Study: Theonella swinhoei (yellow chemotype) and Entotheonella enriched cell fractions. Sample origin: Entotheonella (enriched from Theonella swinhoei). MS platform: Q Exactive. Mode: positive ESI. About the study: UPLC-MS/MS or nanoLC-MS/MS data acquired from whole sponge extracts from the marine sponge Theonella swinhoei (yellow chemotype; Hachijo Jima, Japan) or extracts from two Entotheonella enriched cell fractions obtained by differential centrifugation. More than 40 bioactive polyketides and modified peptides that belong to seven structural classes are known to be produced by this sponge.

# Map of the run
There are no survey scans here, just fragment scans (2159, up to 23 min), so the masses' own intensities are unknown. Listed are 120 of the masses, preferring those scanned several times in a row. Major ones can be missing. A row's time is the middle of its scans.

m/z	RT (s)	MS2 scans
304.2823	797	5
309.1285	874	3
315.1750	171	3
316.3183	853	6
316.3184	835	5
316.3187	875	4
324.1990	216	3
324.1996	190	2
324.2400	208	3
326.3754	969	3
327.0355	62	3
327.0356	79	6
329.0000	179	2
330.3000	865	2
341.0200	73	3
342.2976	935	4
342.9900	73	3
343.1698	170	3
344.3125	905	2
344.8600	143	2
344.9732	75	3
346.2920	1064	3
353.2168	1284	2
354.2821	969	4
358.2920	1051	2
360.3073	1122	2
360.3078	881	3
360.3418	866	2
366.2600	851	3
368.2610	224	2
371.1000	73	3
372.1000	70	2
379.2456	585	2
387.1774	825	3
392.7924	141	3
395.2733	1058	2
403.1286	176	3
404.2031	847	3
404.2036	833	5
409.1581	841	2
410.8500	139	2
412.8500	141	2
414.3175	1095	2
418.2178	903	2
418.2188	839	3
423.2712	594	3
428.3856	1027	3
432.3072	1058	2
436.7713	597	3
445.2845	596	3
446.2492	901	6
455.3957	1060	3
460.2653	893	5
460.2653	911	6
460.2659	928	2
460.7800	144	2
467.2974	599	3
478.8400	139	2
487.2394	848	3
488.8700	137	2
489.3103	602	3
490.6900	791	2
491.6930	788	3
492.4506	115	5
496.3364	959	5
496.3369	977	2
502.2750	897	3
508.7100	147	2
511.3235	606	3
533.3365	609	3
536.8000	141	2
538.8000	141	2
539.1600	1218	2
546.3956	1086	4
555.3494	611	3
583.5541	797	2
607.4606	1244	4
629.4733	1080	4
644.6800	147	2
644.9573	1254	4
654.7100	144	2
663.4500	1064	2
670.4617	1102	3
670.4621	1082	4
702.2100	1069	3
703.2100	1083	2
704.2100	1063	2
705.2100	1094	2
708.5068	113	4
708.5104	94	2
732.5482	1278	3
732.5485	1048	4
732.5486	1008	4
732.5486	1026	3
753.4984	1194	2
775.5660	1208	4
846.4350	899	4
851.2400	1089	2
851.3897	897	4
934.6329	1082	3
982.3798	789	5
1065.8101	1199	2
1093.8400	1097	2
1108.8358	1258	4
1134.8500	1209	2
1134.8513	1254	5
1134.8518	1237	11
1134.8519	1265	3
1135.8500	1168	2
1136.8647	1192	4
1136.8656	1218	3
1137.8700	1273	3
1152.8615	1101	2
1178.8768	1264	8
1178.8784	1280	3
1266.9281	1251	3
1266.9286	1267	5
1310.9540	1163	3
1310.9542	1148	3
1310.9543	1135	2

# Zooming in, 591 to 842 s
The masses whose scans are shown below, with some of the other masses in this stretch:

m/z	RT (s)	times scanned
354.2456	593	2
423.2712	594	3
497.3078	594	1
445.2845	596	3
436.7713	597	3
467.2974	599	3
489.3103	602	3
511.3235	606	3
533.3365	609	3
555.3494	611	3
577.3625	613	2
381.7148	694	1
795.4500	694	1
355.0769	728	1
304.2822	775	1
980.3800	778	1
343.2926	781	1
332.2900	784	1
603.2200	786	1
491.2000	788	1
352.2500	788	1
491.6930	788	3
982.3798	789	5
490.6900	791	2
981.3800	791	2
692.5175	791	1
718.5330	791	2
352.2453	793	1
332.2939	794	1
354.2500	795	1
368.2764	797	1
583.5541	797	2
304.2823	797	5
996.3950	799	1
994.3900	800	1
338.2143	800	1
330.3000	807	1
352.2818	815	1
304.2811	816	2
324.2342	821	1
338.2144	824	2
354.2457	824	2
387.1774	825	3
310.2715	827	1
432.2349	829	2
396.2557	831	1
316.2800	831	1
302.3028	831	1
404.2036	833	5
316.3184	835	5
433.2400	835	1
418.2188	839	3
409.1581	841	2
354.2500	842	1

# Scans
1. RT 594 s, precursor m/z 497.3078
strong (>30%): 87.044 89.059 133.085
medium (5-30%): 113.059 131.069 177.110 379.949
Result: Low-mass fragments fit 131.069 C6H11O3+, 113.059 C6H9O2+, 89.059 C4H9O2+, 87.044 C4H7O2+. Commonly read as 89.059 (polyethylene glycol unit), though other structures fit. Candidate ion formulas, none certain: C27H45O8+, score 0.49. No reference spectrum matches.

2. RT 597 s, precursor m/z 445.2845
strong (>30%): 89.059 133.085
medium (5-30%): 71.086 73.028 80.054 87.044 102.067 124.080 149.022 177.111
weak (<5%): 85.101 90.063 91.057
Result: Low-mass fragments fit 133.085 C6H13O3+, 89.059 C4H9O2+, 87.044 C4H7O2+, 73.028 C3H5O2+, 71.086 C5H11+. Commonly read as 133.085 (polyethylene glycol unit), 89.059 (polyethylene glycol unit), though other structures fit. No confident formula. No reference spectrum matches.

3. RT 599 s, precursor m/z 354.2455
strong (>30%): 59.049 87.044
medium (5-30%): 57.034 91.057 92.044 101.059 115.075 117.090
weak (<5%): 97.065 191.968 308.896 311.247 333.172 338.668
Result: Ion formula probably C16H36NO7+. Confidence 0.83.
Peak assignments:
57.034: C3H5O+
59.049: C3H7O+
87.044: C4H7O2+
97.065: C6H9O+
101.059: C5H9O2+
115.075: C6H11O2+
117.090: C6H13O2+

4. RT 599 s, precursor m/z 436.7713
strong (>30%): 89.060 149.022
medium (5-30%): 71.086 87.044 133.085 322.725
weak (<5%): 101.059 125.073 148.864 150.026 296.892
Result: Low-mass fragments fit 89.060 C4H9O2+, 87.044 C4H7O2+, 71.086 C5H11+. Commonly read as 89.060 (polyethylene glycol unit), though other structures fit. No confident formula. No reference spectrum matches.

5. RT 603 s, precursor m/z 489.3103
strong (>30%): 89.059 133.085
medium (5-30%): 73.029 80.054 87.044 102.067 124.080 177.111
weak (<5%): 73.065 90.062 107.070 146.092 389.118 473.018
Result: Low-mass fragments fit 133.085 C6H13O3+, 89.059 C4H9O2+, 87.044 C4H7O2+, 73.029 C3H5O2+. Commonly read as 133.085 (polyethylene glycol unit), 89.059 (polyethylene glycol unit), though other structures fit. No confident formula. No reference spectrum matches.

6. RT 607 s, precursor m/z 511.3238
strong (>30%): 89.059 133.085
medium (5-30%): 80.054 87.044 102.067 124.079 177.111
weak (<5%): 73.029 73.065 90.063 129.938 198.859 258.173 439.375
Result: Low-mass fragments fit 133.085 C6H13O3+, 89.059 C4H9O2+, 87.044 C4H7O2+. Commonly read as 133.085 (polyethylene glycol unit), 89.059 (polyethylene glycol unit), though other structures fit. Candidate ion formulas, none certain: C28H47O8+, score 0.27. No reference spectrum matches.

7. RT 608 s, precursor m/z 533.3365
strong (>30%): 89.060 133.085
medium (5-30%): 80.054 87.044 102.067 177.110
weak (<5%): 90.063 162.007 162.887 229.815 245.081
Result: Low-mass fragments fit 133.085 C6H13O3+, 89.060 C4H9O2+, 87.044 C4H7O2+. Commonly read as 133.085 (polyethylene glycol unit), 89.060 (polyethylene glycol unit), though other structures fit. No confident formula. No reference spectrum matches.

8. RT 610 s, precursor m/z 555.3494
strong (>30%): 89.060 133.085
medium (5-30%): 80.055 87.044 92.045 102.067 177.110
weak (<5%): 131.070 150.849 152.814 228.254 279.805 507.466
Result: Low-mass fragments fit 133.085 C6H13O3+, 89.060 C4H9O2+, 87.044 C4H7O2+. Commonly read as 133.085 (polyethylene glycol unit), 89.060 (polyethylene glycol unit), though other structures fit. Candidate ion formulas, none certain: C30H51O9+, score 0.48. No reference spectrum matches.

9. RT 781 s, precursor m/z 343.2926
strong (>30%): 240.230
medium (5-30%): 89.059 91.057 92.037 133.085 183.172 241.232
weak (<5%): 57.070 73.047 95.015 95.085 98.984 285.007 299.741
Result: The ion is C19H39N2O3+. Confidence 1.00. Likely class: Carboxylic acids and derivatives.
Peak assignments:
183.172: C12H23O+
240.230: C15H30NO+

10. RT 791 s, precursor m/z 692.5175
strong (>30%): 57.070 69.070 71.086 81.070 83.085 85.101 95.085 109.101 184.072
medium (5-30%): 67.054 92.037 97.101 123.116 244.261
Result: The ion is C37H75NO8P+. Confidence 1.00.
Peak assignments:
57.070: C4H9+
67.054: C5H7+
69.070: C5H9+
71.086: C5H11+
81.070: C6H9+
83.085: C6H11+
85.101: C6H13+
95.085: C7H11+
97.101: C7H13+
109.101: C8H13+
123.116: C9H15+
184.072: C5H15NO4P+
244.261: C15H34NO+

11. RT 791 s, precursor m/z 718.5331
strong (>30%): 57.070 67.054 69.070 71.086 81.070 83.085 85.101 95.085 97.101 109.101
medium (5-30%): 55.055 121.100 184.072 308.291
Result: Lipid PE 34:1 (C39H76NO8P, [M+H]+); chains and positions are not fixed. Confidence 0.96.
Peak assignments:
55.055: C4H7+
57.070: C4H9+
67.054: C5H7+
69.070: C5H9+
71.086: C5H11+
81.070: C6H9+
83.085: C6H11+
85.101: C6H13+
95.085: C7H11+
97.101: C7H13+
109.101: C8H13+
121.100: C9H13+
184.072: C5H15NO4P+

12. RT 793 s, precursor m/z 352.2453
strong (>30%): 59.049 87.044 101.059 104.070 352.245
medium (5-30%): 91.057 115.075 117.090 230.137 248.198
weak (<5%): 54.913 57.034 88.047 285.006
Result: The ion is C20H34NO4+. Confidence 0.99.
Peak assignments:
57.034: C3H5O+
59.049: C3H7O+
87.044: C4H7O2+
101.059: C5H9O2+
104.070: C4H10NO2+
115.075: C6H11O2+
117.090: C6H13O2+
230.137: C11H20NO4+
352.245: C20H34NO4+ (precursor)

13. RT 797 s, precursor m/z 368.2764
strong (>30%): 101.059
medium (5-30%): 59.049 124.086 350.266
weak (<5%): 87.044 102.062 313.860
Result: The ion is C21H38NO4+. Confidence 0.98.
Peak assignments:
59.049: C3H7O+
101.059: C5H9O2+
350.266: C21H36NO3+ loss of H2O

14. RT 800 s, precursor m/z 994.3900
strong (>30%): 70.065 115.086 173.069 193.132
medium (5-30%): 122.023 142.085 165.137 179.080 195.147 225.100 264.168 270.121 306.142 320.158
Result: Low-mass fragments fit 165.137 C10H17N2+, 115.086 C5H11N2O+, 70.065 C4H8N+. Commonly read as 70.065 (proline immonium), though other structures fit. No confident formula. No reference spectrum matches.

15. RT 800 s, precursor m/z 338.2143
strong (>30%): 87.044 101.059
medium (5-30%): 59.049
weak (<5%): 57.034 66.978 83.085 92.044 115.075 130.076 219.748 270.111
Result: Ion formula probably C15H32NO7+. Confidence 0.63.
Peak assignments:
59.049: C3H7O+
87.044: C4H7O2+
101.059: C5H9O2+
115.075: C6H11O2+
Structure candidates for C15H28O7 [M+NH4]+, most likely first:
2-[2-[2-(2-acetyloxypropoxy)propoxy]propoxy]ethyl acetate, CC(=O)OCCOCC(C)OCC(C)OCC(C)OC(C)=O 0.15
something else 0.85

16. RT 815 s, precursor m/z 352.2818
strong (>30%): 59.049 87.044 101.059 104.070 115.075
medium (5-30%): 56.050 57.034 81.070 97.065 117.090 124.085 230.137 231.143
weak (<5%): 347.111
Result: C21H38NO3+; most likely C21H37NO3 as [M+H]+. No structure assigned. Confidence 0.74.
Peak assignments:
56.050: C3H6N+
57.034: C3H5O+
59.049: C3H7O+
81.070: C6H9+
87.044: C4H7O2+
97.065: C6H9O+
101.059: C5H9O2+
104.070: C4H10NO2+
115.075: C6H11O2+
117.090: C6H13O2+

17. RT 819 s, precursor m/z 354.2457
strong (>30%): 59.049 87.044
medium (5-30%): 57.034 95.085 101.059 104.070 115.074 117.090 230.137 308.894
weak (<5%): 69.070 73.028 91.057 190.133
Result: Ion formula probably C16H36NO7+. Confidence 0.83.
Peak assignments:
57.034: C3H5O+
59.049: C3H7O+
69.070: C5H9+
73.028: C3H5O2+
87.044: C4H7O2+
95.085: C7H11+
101.059: C5H9O2+
115.074: C6H11O2+
117.090: C6H13O2+

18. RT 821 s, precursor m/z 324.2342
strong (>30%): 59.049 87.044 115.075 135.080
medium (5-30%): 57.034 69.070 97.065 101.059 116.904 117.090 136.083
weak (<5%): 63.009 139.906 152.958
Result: C15H34NO6+; most likely C15H30O6 as [M+NH4]+. No structure assigned. Confidence 0.73.
Peak assignments:
57.034: C3H5O+
59.049: C3H7O+
87.044: C4H7O2+
97.065: C6H9O+
101.059: C5H9O2+
115.075: C6H11O2+
117.090: C6H13O2+
135.080: C9H11O+

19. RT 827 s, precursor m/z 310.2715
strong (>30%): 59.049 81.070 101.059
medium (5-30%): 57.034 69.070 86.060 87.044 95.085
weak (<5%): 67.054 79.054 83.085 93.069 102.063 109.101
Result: The ion is C19H36NO2+. Confidence 0.99.
Peak assignments:
57.034: C3H5O+
59.049: C3H7O+
67.054: C5H7+
69.070: C5H9+
81.070: C6H9+
83.085: C6H11+
86.060: C4H8NO+
87.044: C4H7O2+
93.069: C7H9+
95.085: C7H11+
101.059: C5H9O2+
109.101: C8H13+

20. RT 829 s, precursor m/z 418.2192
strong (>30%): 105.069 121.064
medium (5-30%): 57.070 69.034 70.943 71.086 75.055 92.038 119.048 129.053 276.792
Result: C23H32NO6+; most likely C23H28O6 as [M+NH4]+. No structure assigned. Confidence 0.71.
Peak assignments:
57.070: C4H9+
69.034: C4H5O+
71.086: C5H11+
105.069: C8H9+
119.048: C8H7O+
121.064: C8H9O+
129.053: C6H9O3+
Structure candidates for C23H28O6 [M+NH4]+, most likely first:
Cc1ccc(C2OC(C(O)CO)C3OC(c4ccc(C)cc4)OC(C)C3O2)cc1 (in silico) 0.08
Cc1ccc(C2COC3COC(c4ccc(C)cc4)OC3C(C(O)CO)O2)cc1 0.04
Cc1ccc(C2OC3COC(c4ccc(C)c(C)c4)OC3C(C(O)CO)O2)cc1 0.04
something else 0.84

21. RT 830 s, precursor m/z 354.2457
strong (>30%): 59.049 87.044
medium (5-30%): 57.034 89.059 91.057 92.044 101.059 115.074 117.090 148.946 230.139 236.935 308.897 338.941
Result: C16H36NO7+; most likely C16H32O7 as [M+NH4]+. No structure assigned. Confidence 0.82.
Peak assignments:
57.034: C3H5O+
59.049: C3H7O+
87.044: C4H7O2+
89.059: C4H9O2+
101.059: C5H9O2+
115.074: C6H11O2+
117.090: C6H13O2+

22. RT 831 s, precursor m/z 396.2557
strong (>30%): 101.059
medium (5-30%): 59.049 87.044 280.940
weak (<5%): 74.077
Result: Candidate ion formulas, none certain: C18H38NO8+, score 0.73. If right, neutral C18H34O8, [M+NH4]+. Assuming C18H38NO8+: assigned ions: 101.059 C5H9O2+, 87.044 C4H7O2+, 59.049 C3H7O+. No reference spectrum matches.

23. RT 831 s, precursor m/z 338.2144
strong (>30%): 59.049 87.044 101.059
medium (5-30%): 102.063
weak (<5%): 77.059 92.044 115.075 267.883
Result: Ion formula probably C15H32NO7+. Confidence 0.63.
Peak assignments:
59.049: C3H7O+
87.044: C4H7O2+
101.059: C5H9O2+
115.075: C6H11O2+
Structure candidates for C15H28O7 [M+NH4]+, most likely first:
2-[2-[2-(2-acetyloxypropoxy)propoxy]propoxy]ethyl acetate, CC(=O)OCCOCC(C)OCC(C)OCC(C)OC(C)=O 0.15
something else 0.85

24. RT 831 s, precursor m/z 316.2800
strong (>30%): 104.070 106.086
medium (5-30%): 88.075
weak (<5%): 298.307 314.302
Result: C18H38NO3+; most likely C18H37NO3 as [M+H]+. No structure assigned. Confidence 0.84.
Peak assignments:
88.075: C4H10NO+
104.070: C4H10NO2+
106.086: C4H12NO2+
Structure candidates for C18H37NO3 [M+H]+, most likely first:
N,N-bis(2-hydroxyethyl)tetradecanamide, CCCCCCCCCCCCCC(=O)N(CCO)CCO 0.45
something else 0.55

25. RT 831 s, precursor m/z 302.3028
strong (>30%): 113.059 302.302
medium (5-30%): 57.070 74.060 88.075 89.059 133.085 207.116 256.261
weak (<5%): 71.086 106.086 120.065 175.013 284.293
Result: The ion is C18H40NO2+.

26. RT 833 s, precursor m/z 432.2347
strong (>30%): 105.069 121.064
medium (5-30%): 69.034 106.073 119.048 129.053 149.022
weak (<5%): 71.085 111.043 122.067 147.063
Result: C24H34NO6+; most likely C24H30O6 as [M+NH4]+. No structure assigned. Confidence 0.97.
Peak assignments:
69.034: C4H5O+
105.069: C8H9+
119.048: C8H7O+
121.064: C8H9O+
129.053: C6H9O3+
149.022: C8H5O3+

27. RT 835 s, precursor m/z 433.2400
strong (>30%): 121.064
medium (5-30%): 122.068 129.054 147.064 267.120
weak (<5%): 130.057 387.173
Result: Ion formula probably C24H34NO6+. The selected precursor is its M+1 isotope peak. Confidence 0.51.

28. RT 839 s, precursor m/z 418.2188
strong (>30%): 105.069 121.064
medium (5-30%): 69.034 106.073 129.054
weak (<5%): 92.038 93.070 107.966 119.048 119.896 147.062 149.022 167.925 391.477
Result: Ion formula probably C23H32NO6+. A better scan would help confirm this. Confidence 0.72.
Peak assignments:
69.034: C4H5O+
105.069: C8H9+
121.064: C8H9O+
129.054: C6H9O3+
149.022: C8H5O3+

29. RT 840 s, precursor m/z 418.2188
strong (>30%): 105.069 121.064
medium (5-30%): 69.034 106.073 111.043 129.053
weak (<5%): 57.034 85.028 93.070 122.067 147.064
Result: C23H32NO6+; most likely C23H28O6 as [M+NH4]+. No structure assigned. Confidence 0.72.
Peak assignments:
69.034: C4H5O+
93.070: C7H9+
105.069: C8H9+
111.043: C6H7O2+
121.064: C8H9O+
129.053: C6H9O3+
Structure candidates for C23H28O6 [M+NH4]+, most likely first:
Cc1ccc(C2OC(C(O)CO)C3OC(c4ccc(C)cc4)OC(C)C3O2)cc1 (in silico) 0.08
Cc1ccc(C2COC3COC(c4ccc(C)cc4)OC3C(C(O)CO)O2)cc1 0.04
Cc1ccc(C2OC3COC(c4ccc(C)c(C)c4)OC3C(C(O)CO)O2)cc1 0.04
something else 0.84

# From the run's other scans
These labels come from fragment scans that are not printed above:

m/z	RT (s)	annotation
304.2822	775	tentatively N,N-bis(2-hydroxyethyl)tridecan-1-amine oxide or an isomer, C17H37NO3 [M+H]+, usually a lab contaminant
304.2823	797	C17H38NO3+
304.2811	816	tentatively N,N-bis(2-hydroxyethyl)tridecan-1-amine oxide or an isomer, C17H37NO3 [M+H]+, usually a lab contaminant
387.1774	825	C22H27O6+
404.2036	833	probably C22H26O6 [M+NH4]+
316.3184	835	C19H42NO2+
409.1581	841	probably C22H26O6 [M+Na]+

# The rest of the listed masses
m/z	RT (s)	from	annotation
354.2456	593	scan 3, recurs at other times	tentatively C16H36NO7+ (perhaps background, or a peak's tail)
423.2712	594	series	likely an ethoxylated polymer, one of a series 44.026 Da apart in neutral mass
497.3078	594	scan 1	unknown
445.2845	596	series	likely an ethoxylated polymer, one of a series 44.026 Da apart in neutral mass
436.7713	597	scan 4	unknown
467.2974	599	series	likely an ethoxylated polymer, one of a series 44.026 Da apart in neutral mass
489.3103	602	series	likely an ethoxylated polymer, one of a series 44.026 Da apart in neutral mass
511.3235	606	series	likely an ethoxylated polymer, one of a series 44.026 Da apart in neutral mass
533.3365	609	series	likely an ethoxylated polymer, one of a series 44.026 Da apart in neutral mass
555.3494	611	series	likely an ethoxylated polymer, one of a series 44.026 Da apart in neutral mass
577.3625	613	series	likely an ethoxylated polymer, one of a series 44.026 Da apart in neutral mass
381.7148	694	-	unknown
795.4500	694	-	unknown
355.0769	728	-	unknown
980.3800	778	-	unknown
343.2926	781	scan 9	C19H39N2O3+
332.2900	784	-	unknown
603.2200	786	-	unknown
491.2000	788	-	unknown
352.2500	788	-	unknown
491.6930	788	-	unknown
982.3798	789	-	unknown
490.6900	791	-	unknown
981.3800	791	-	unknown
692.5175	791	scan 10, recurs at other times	C37H75NO8P+ (perhaps background, or a peak's tail)
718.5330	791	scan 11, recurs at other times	PE 34:1, C39H76NO8P [M+H]+ (perhaps background, or a peak's tail)
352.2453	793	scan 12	C20H34NO4+
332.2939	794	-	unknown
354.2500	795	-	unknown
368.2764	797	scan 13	C21H38NO4+
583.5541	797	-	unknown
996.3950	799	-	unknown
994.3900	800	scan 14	unknown
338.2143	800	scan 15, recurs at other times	tentatively C15H32NO7+ (perhaps background, or a peak's tail)
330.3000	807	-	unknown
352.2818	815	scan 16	probably C21H37NO3 [M+H]+
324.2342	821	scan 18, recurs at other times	probably C15H30O6 [M+NH4]+ (perhaps background, or a peak's tail)
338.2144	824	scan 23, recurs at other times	tentatively C15H32NO7+ (perhaps background, or a peak's tail)
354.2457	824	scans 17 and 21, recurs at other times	probably C16H32O7 [M+NH4]+ (perhaps background, or a peak's tail)
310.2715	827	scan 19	C19H36NO2+
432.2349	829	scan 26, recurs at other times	probably C24H30O6 [M+NH4]+ (perhaps background, or a peak's tail)
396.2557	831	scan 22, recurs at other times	unknown (perhaps background, or a peak's tail)
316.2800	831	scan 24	probably C18H37NO3 [M+H]+
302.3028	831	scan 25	probably C18H40NO2+
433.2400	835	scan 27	perhaps an isotope peak of C24H34NO6+
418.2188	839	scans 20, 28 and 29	probably C23H28O6 [M+NH4]+
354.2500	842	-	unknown